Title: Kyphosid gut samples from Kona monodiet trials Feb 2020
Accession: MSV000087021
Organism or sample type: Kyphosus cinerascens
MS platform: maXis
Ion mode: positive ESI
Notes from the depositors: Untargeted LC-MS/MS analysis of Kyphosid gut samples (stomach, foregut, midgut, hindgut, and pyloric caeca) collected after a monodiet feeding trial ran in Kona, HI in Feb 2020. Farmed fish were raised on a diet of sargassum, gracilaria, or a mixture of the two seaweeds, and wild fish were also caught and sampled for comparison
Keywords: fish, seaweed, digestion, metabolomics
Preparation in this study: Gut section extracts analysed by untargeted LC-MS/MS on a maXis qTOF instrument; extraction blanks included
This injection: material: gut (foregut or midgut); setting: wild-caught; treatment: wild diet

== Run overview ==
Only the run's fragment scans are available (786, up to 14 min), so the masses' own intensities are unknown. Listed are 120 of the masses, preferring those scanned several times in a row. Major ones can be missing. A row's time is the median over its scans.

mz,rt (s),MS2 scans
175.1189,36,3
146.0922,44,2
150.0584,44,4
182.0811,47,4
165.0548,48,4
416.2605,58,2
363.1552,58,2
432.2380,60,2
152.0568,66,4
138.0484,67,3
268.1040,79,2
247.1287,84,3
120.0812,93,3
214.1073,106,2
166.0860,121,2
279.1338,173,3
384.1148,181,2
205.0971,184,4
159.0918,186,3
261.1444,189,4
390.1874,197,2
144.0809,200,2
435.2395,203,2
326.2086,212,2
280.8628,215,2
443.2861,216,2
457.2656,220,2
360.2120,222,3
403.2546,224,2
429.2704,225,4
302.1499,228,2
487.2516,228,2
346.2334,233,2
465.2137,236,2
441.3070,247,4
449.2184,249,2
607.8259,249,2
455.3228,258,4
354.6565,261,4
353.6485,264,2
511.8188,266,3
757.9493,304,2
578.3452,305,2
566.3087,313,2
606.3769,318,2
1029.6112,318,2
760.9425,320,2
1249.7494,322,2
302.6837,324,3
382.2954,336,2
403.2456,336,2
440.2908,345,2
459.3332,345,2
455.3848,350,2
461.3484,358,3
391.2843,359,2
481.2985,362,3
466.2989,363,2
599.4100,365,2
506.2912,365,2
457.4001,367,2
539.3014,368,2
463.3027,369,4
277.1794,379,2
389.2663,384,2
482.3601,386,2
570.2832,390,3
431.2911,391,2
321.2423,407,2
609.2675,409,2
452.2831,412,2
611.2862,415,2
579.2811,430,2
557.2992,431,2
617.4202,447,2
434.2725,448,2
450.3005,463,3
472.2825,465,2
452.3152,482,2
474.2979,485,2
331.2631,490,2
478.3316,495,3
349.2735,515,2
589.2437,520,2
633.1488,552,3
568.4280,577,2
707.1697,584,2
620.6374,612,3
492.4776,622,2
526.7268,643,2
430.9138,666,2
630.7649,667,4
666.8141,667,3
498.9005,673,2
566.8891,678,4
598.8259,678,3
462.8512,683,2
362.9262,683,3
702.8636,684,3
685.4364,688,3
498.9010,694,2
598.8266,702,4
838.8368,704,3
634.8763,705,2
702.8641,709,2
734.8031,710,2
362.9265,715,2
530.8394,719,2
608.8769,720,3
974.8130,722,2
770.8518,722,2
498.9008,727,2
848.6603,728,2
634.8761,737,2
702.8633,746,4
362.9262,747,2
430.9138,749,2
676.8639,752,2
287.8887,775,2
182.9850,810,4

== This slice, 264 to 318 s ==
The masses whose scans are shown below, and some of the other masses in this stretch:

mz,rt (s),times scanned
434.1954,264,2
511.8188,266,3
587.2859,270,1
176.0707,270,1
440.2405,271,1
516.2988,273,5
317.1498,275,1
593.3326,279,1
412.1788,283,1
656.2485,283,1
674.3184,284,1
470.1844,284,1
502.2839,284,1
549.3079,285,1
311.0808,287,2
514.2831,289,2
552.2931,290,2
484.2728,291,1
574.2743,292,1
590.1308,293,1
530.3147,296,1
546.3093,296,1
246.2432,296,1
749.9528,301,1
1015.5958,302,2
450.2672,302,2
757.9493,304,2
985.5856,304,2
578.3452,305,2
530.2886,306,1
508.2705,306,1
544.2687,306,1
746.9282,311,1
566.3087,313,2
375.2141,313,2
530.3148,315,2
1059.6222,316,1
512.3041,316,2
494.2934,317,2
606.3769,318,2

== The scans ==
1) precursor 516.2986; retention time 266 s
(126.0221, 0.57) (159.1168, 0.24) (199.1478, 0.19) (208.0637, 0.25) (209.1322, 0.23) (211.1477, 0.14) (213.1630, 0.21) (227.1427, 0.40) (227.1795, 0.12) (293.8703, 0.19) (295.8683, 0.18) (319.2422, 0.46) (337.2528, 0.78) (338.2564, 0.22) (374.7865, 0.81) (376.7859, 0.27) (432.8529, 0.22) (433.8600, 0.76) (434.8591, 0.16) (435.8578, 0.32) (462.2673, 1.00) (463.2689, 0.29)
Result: Likely formula C26H45NO7S ([M+H]+, ion C26H46NO7S+). (p = 0.76).
Chance of each structure for C26H45NO7S [M+H]+:
- taurohyocholic acid, CC(CCC(=O)NCCS(=O)(=O)O)C1CCC2C3C(O)C(O)C4CC(O)CCC4(C)C3CCC12C, p=0.06
- CC(CCC(=O)NCCS(=O)(=O)O)C1CCC2C3(O)CCC4CC(O)CCC4(C)C3CC(O)C12C, p=0.05
- something else, p=0.89
Peak assignments:
- 126.0221 C2H8NO3S+
- 159.1168 C12H15+
- 199.1478 C15H19+
- 208.0637 C7H14NO4S+
- 209.1322 C16H17+
- 211.1477 C16H19+
- 227.1427 C16H19O+
- 227.1795 C17H23+
- 319.2422 C24H31+
- 337.2528 C24H33O+
- 462.2673 C26H40NO4S+ loss of 3 H2O

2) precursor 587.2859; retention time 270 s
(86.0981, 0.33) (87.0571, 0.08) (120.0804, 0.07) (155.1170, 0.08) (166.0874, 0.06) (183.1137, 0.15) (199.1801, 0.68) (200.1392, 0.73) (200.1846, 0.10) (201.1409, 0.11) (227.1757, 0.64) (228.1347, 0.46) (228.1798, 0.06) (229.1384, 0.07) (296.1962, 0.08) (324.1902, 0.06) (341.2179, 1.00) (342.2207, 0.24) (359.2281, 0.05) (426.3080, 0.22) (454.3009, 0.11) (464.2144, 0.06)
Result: Likely formula C33H38N4O6 ([M+H]+, ion C33H39N4O6+). This scan alone may not settle the call. (p = 0.71).
Chance of each structure for C33H38N4O6 [M+H]+:
- C=CC1=C(C)C(Cc2[nH]c(C=C3N=C(CC4NC(=O)C(C)=C4C=C)C(C)=C3CCC(=O)O)c(CCC(=O)O)c2C)NC1=O (in silico), p=0.10
- something else, p=0.90
Peak assignments:
- 120.0804 C8H10N+
- 166.0874 C9H12NO2+
- 183.1137 C9H15N2O2+
- 199.1801 C11H23N2O+
- 200.1392 C9H18N3O2+
- 227.1757 C12H23N2O2+
- 228.1347 C10H18N3O3+

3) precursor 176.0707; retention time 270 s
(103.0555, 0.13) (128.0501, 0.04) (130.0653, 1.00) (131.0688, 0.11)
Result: [M+H]+ of C10H9NO2, probably Indole-3-acetic acid, O=C(O)Cc1c[nH]c2ccccc12. (p = 0.71). Class: Indoles and derivatives.
Chance of each structure for C10H9NO2 [M+H]+:
- Indole-3-acetic acid, O=C(O)Cc1c[nH]c2ccccc12, p=0.71
- something else, p=0.29
Peak assignments:
- 128.0501 C9H6N+ loss of CH4O2
- 130.0653 C9H8N+ indolylmethyl (quinolinium)

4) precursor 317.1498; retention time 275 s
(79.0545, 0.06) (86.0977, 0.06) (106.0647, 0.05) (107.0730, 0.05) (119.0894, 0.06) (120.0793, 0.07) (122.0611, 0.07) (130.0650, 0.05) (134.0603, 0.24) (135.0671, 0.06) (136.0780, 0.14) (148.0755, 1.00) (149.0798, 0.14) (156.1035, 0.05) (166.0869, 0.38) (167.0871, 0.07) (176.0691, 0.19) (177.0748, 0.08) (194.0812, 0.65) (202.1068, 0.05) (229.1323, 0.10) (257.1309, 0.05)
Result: Likely formula C17H20N2O4 ([M+H]+, ion C17H21N2O4+). (p = 0.85).
Chance of each structure for C17H20N2O4 [M+H]+:
- Cc1c(C=O)[nH]c(Cc2[nH]c(C=O)c(C)c2CCC(=O)O)c1C (in silico), p=0.13
- Cc1c(C=O)[nH]c(Cc2[nH]c(C=O)c(CCC(=O)O)c2C)c1C (in silico), p=0.03
- something else, p=0.84
Peak assignments:
- 79.0545 C6H7+
- 106.0647 C7H8N+
- 122.0611 C7H8NO+
- 130.0650 C9H8N+
- 134.0603 C8H8NO+
- 148.0755 C9H10NO+
- 166.0869 C9H12NO2+
- 194.0812 C10H12NO3+

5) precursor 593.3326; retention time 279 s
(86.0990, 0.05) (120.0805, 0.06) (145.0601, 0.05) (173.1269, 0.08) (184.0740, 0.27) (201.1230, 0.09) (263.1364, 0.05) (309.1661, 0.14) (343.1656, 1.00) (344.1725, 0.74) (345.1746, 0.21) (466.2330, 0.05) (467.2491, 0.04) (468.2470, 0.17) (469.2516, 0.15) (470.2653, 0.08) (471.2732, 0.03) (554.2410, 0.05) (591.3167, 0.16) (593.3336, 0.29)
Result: Likely formula C33H44N4O6 ([M+H]+, ion C33H45N4O6+).

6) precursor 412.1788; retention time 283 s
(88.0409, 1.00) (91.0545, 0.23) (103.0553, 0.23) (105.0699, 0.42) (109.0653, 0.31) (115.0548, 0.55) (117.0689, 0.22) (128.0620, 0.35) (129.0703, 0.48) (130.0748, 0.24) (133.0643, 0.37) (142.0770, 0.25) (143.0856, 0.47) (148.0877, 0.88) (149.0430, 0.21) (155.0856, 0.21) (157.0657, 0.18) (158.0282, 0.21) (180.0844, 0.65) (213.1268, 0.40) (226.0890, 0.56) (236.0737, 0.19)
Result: By mass alone: 155.0856 C12H11+, 148.0877 C8H10N3+, 143.0856 C11H11+, 129.0703 C10H9+, 115.0548 C9H7+, 109.0653 C7H9O+, 105.0699 C8H9+, 91.0545 C7H7+.

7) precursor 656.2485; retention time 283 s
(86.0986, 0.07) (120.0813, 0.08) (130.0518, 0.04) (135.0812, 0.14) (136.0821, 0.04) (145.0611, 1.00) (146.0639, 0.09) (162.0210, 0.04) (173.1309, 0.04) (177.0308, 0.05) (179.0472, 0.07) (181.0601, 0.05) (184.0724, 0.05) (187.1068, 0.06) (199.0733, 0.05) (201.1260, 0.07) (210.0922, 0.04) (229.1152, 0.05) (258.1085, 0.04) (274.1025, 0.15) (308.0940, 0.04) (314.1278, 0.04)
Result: By mass alone: 145.0611 C5H9N2O3+, 135.0812 C9H11O+, 120.0813 C8H10N+.

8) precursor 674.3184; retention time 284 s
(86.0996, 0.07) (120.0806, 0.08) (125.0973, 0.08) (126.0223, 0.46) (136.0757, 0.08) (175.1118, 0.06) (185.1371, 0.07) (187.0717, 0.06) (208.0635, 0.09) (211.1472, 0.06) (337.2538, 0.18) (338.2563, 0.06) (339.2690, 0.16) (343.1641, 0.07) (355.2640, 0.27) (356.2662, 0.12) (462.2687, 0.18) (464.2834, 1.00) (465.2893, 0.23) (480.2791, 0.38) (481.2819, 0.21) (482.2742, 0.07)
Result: By mass alone: 136.0757 C8H10NO+, 120.0806 C8H10N+.

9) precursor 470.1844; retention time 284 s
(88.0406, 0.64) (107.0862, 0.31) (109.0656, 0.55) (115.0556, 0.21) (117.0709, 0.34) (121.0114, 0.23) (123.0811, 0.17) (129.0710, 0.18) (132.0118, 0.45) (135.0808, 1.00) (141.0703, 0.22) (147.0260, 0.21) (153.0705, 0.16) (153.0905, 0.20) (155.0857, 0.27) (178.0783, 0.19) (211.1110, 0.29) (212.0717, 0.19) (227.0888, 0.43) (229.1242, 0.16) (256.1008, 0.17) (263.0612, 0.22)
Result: By mass alone: 155.0857 C12H11+, 153.0705 C12H9+, 141.0703 C11H9+, 135.0808 C9H11O+, 123.0811 C8H11O+, 109.0656 C7H9O+, 107.0862 C8H11+.

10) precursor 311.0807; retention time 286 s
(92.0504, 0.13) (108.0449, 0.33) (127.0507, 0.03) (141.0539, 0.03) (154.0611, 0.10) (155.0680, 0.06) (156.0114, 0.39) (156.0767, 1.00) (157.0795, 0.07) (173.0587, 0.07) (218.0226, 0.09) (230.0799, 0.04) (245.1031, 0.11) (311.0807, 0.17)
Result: [M+H]+ of C12H14N4O4S, probably Sulfadimethoxine, COc1cc(NS(=O)(=O)c2ccc(N)cc2)nc(OC)n1. (p = 0.79).
Chance of each structure for C12H14N4O4S [M+H]+:
- Sulfadimethoxine, COc1cc(NS(=O)(=O)c2ccc(N)cc2)nc(OC)n1, p=0.79
- sulphamoprine, COc1cc(OC)nc(NS(=O)(=O)c2ccc(N)cc2)n1, p=0.09
- Sulfadoxine, COc1ncnc(NS(=O)(=O)c2ccc(N)cc2)c1OC, p=0.05
- something else, p=0.07
Peak assignments:
- 92.0504 C6H6N+ from *c1ccc(N)cc1
- 108.0449 C6H6NO+
- 154.0611 C6H8N3O2+ from *Nc1cc(OC)nc(OC)n1
- 156.0114 C6H6NO2S+ from *S(=O)(=O)c1ccc(N)cc1
- 156.0767 C6H10N3O2+ from *Nc1cc(OC)nc(OC)n1
- 218.0226 C6H8N3O4S+ from *S(=O)(=O)Nc1cc(OC)nc(OC)n1
- 245.1031 C12H13N4O2+ loss of H2O2S
- 311.0807 C12H15N4O4S+ (precursor)

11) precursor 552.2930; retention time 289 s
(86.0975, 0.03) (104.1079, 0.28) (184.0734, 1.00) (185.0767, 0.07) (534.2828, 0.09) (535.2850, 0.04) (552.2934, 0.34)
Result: Ranked ion formulas (unconfirmed): C30H43NNaO7+, score 0.71. The first would be C30H43NO7 as [M+Na]+. Assuming C30H43NNaO7+: assigned ions: 534.2828 C30H41NNaO6+, 104.1079 C5H14NO+.

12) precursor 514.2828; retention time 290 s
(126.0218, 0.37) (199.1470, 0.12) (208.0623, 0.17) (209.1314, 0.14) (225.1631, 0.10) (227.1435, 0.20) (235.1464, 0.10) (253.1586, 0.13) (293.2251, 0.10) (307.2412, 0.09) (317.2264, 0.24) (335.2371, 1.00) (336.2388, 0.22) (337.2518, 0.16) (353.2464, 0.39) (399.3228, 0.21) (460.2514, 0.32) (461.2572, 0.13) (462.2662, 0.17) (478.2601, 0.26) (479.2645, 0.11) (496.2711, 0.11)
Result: [M+H]+ of C26H43NO7S; best candidate, uncertain: 7-oxo-taurodeoxycholate, CC(CCC(=O)NCCS(=O)(=O)O)C1CCC2C3C(=O)CC4CC(O)CCC4(C)C3CC(O)C12C. (p = 0.68). Class: Steroids and steroid derivatives.
Chance of each structure for C26H43NO7S [M+H]+:
- 7-oxo-taurodeoxycholate, CC(CCC(=O)NCCS(=O)(=O)O)C1CCC2C3C(=O)CC4CC(O)CCC4(C)C3CC(O)C12C, p=0.68
- something else, p=0.32
Peak assignments:
- 126.0218 C2H8NO3S+
- 227.1435 C16H19O+
- 253.1586 C18H21O+
- 317.2264 C24H29+
- 335.2371 C24H31O+
- 460.2514 C26H38NO4S+ loss of 3 H2O

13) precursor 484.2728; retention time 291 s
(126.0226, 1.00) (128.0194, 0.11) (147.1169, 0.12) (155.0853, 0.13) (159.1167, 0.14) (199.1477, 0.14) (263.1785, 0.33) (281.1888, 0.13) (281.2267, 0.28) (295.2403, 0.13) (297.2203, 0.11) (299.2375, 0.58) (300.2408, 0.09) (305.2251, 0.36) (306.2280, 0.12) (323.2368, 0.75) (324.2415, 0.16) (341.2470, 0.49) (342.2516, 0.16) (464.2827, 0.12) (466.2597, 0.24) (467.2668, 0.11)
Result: Likely formula C25H41NO6S ([M+H]+, ion C25H42NO6S+). (p = 0.75). Class: Steroids and steroid derivatives.
Chance of each structure for C25H41NO6S [M+H]+:
- CC(CC(=O)NCCS(=O)(=O)O)C1CCC2C3C(O)CC4CC(=O)CCC4(C)C3CCC12C (in silico), p=0.10
- CC12CCC3C(C(O)CC4CC(=O)CCC43C)C1CCC2CCCC(=O)NCCS(=O)(=O)O, p=0.03
- CC(CC(=O)NCCS(=O)(=O)O)C1CCC2C3C=CC4CC(O)CCC4(C)C3CC(O)C12C (in silico), p=0.03
- something else, p=0.84
Peak assignments:
- 126.0226 C2H8NO3S+
- 128.0194 CH6NO6+
- 147.1169 C11H15+
- 155.0853 C12H11+
- 159.1167 C12H15+
- 199.1477 C15H19+
- 281.2267 C21H29+
- 299.2375 C21H31O+
- 323.2368 C23H31O+

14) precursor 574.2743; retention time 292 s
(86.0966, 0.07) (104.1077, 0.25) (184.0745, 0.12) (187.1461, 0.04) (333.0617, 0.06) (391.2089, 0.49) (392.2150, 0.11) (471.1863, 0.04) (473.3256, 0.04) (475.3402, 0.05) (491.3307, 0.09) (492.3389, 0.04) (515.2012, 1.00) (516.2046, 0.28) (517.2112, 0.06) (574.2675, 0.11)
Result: Ion formula probably C24H40N5O11+. The call may need more than this one scan. (p = 0.54).
Peak assignments:
- 86.0966 C5H12N+
- 104.1077 C5H14NO+
- 391.2089 C17H31N2O8+
- 515.2012 C21H31N4O11+ loss of C3H9N
- 574.2675 C24H40N5O11+ (precursor)

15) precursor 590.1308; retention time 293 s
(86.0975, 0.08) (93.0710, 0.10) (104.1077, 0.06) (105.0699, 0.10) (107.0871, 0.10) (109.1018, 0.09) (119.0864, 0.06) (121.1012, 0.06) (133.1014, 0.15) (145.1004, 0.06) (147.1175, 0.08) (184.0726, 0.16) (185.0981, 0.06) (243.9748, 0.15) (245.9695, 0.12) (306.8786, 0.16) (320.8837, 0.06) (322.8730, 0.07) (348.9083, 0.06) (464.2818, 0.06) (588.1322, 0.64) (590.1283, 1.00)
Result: By mass alone: 147.1175 C11H15+, 133.1014 C10H13+, 121.1012 C9H13+, 109.1018 C8H13+, 105.0699 C8H9+, 104.1077 C5H14NO+.

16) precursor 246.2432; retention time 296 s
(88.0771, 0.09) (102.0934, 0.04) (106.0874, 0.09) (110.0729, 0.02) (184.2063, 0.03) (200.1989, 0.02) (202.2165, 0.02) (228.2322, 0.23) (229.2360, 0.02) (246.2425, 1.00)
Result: Ion formula probably C14H32NO2+. (p = 0.89). Class: Fatty Acyls. This scan alone may not settle the call.
Peak assignments:
- 184.2063 C12H26N+ loss of C2H6O2
- 202.2165 C12H28NO+ loss of C2H4O
- 228.2322 C14H30NO+ loss of H2O
- 246.2425 C14H32NO2+ (precursor)

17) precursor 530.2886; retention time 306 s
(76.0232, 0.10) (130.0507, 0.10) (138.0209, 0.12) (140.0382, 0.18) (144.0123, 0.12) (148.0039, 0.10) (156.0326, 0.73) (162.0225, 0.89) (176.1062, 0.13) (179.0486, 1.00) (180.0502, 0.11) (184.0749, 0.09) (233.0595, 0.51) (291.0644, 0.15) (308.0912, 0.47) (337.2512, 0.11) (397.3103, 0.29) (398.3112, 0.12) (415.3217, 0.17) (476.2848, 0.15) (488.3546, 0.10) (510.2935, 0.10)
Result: By mass alone: 130.0507 C5H8NO3+.

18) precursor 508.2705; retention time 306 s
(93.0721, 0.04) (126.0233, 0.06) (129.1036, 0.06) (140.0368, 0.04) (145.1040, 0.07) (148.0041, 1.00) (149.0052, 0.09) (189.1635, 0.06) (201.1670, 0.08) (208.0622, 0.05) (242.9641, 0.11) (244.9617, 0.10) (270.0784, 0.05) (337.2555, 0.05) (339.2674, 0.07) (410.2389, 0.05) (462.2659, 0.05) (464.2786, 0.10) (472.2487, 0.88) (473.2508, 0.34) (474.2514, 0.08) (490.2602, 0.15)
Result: Likely formula C25H43NO6S ([M+Na]+, ion C25H43NNaO6S+). (p = 0.87). Class: Steroids and steroid derivatives.
Chance of each structure for C25H43NO6S [M+Na]+:
- CC(CC(=O)NCCS(=O)(=O)O)C1CCC2C3CCC4CC(O)CCC4(C)C3CC(O)C12C (in silico), p=0.06
- CC(CC(=O)NCCS(=O)(=O)O)C1CCC2C1C(C)CC1C2C(O)CC2CC(O)CCC21C, p=0.06
- CC(CC(=O)NCCS(=O)(=O)O)C1CCC2C3C(O)CC4CC(O)CCC4(C)C3CCC12C, p=0.05
- something else, p=0.83
Peak assignments:
- 145.1040 C8H17S+
- 189.1635 C14H21+
- 201.1670 C12H25S+
- 270.0784 C10H17NNaO4S+
- 337.2555 C19H38NaOS+
- 339.2674 C22H36NaO+
- 462.2659 C24H41NNaO4S+ loss of CH2O2
- 490.2602 C25H41NNaO5S+ loss of H2O

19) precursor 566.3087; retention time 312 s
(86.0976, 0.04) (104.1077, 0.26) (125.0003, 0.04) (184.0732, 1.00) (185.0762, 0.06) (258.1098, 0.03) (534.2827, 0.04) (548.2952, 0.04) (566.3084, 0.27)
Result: Ion formula probably C26H49NO10P+. (p = 0.63).
Peak assignments:
- 104.1077 C5H14NO+
- 184.0732 C5H15NO4P+
- 534.2827 C25H45NO9P+ loss of CH4O
- 566.3084 C26H49NO10P+ (precursor)

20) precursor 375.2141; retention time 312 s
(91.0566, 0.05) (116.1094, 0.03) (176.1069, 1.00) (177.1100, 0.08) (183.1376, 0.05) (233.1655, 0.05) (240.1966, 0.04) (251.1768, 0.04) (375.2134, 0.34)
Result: The ion is C20H32NaO5+. This scan alone may not settle the call. Some main peaks are unassigned, so the spectrum may be mixed.

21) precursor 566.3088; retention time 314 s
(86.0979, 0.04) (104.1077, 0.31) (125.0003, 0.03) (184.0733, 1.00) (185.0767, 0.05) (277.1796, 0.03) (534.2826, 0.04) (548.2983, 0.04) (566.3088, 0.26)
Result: Ion formula probably C26H49NO10P+. (p = 0.63).
Peak assignments:
- 104.1077 C5H14NO+
- 184.0733 C5H15NO4P+
- 534.2826 C25H45NO9P+ loss of CH4O
- 548.2983 C26H47NO9P+ loss of H2O
- 566.3088 C26H49NO10P+ (precursor)

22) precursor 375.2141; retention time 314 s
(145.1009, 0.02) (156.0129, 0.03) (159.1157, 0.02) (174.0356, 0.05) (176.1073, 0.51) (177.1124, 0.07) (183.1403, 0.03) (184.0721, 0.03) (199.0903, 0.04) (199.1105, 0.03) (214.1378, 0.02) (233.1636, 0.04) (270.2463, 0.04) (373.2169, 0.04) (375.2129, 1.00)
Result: The ion is C20H32NaO5+. This scan alone may not settle the call.

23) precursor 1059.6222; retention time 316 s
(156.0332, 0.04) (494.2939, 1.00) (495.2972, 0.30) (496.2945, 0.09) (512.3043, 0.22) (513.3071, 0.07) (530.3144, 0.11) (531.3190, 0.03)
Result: Ion formula probably C54H95N2O14S2+. (p = 0.75). Class: Steroids and steroid derivatives.
Chance of each structure for C27H47NO7S [2M+H]+:
- CC(CCC(=O)NC(CO)CS(=O)(=O)O)C1CCC2C3CCC4CC(O)CCC4(C)C3CC(O)C12C, p=0.11
- CC(CCC(=O)NC(CO)CS(=O)(=O)O)C1CCC2C3C(O)CC4CC(O)CCC4(C)C3CCC12C (in silico), p=0.10
- CC(CCC(=O)N(C)CCS(=O)(=O)O)C1CCC2C3C(O)C(O)C4CC(O)CCC4(C)C3CCC12C, p=0.06
- CC(CCC(=O)NCC(O)CS(=O)(=O)O)C1CCC2C3C(O)CC4CC(O)CCC4(C)C3CCC12C (in silico), p=0.04
- something else, p=0.69
Peak assignments:
- 494.2939 C27H44NO5S+
- 496.2945 C23H46NO8S+

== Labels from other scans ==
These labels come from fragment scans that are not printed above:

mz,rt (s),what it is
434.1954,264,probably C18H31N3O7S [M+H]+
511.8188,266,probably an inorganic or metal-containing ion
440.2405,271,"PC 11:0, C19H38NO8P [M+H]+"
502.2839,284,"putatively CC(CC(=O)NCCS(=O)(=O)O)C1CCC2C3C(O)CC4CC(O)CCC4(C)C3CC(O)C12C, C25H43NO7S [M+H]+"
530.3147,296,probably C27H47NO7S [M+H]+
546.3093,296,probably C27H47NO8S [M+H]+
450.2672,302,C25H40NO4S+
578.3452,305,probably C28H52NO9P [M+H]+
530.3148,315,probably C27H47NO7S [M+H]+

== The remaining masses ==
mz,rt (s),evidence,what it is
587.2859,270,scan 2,probably C33H38N4O6 [M+H]+
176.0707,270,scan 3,"likely Indole-3-acetic acid, C10H9NO2 [M+H]+"
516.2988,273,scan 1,probably C26H45NO7S [M+H]+
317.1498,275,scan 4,probably C17H20N2O4 [M+H]+
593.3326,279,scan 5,probably C33H44N4O6 [M+H]+
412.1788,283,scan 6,unlabelled
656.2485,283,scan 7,unlabelled
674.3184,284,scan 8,unlabelled
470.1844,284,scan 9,unlabelled
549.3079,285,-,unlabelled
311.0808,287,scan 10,"likely Sulfadimethoxine, C12H14N4O4S [M+H]+, often an added standard"
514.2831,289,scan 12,"tentatively 7-oxo-taurodeoxycholate, C26H43NO7S [M+H]+"
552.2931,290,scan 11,unlabelled
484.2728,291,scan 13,probably C25H41NO6S [M+H]+
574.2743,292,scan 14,tentatively C24H40N5O11+
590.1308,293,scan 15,unlabelled
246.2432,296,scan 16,tentatively C14H32NO2+
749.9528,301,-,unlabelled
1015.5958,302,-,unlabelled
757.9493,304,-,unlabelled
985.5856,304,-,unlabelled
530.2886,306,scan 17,unlabelled
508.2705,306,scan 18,probably C25H43NO6S [M+Na]+
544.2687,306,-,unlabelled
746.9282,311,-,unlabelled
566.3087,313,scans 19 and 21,tentatively C26H49NO10P+
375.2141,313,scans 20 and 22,probably C20H32NaO5+ (the spectrum may be mixed)
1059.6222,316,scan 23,tentatively C54H95N2O14S2+
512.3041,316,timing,probably [M+H-H2O]+ of the molecule that gives 530.3148 (C27H47NO7S)
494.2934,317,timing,probably [M+H-2H2O]+ of the molecule that gives 530.3148 (C27H47NO7S)
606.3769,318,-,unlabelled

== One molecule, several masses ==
- At 315 s, 3 masses probably come from one molecule, C27H47NO7S: 530.3148 [M+H]+, 512.3041 [M+H-H2O]+ and 494.2934 [M+H-2H2O]+.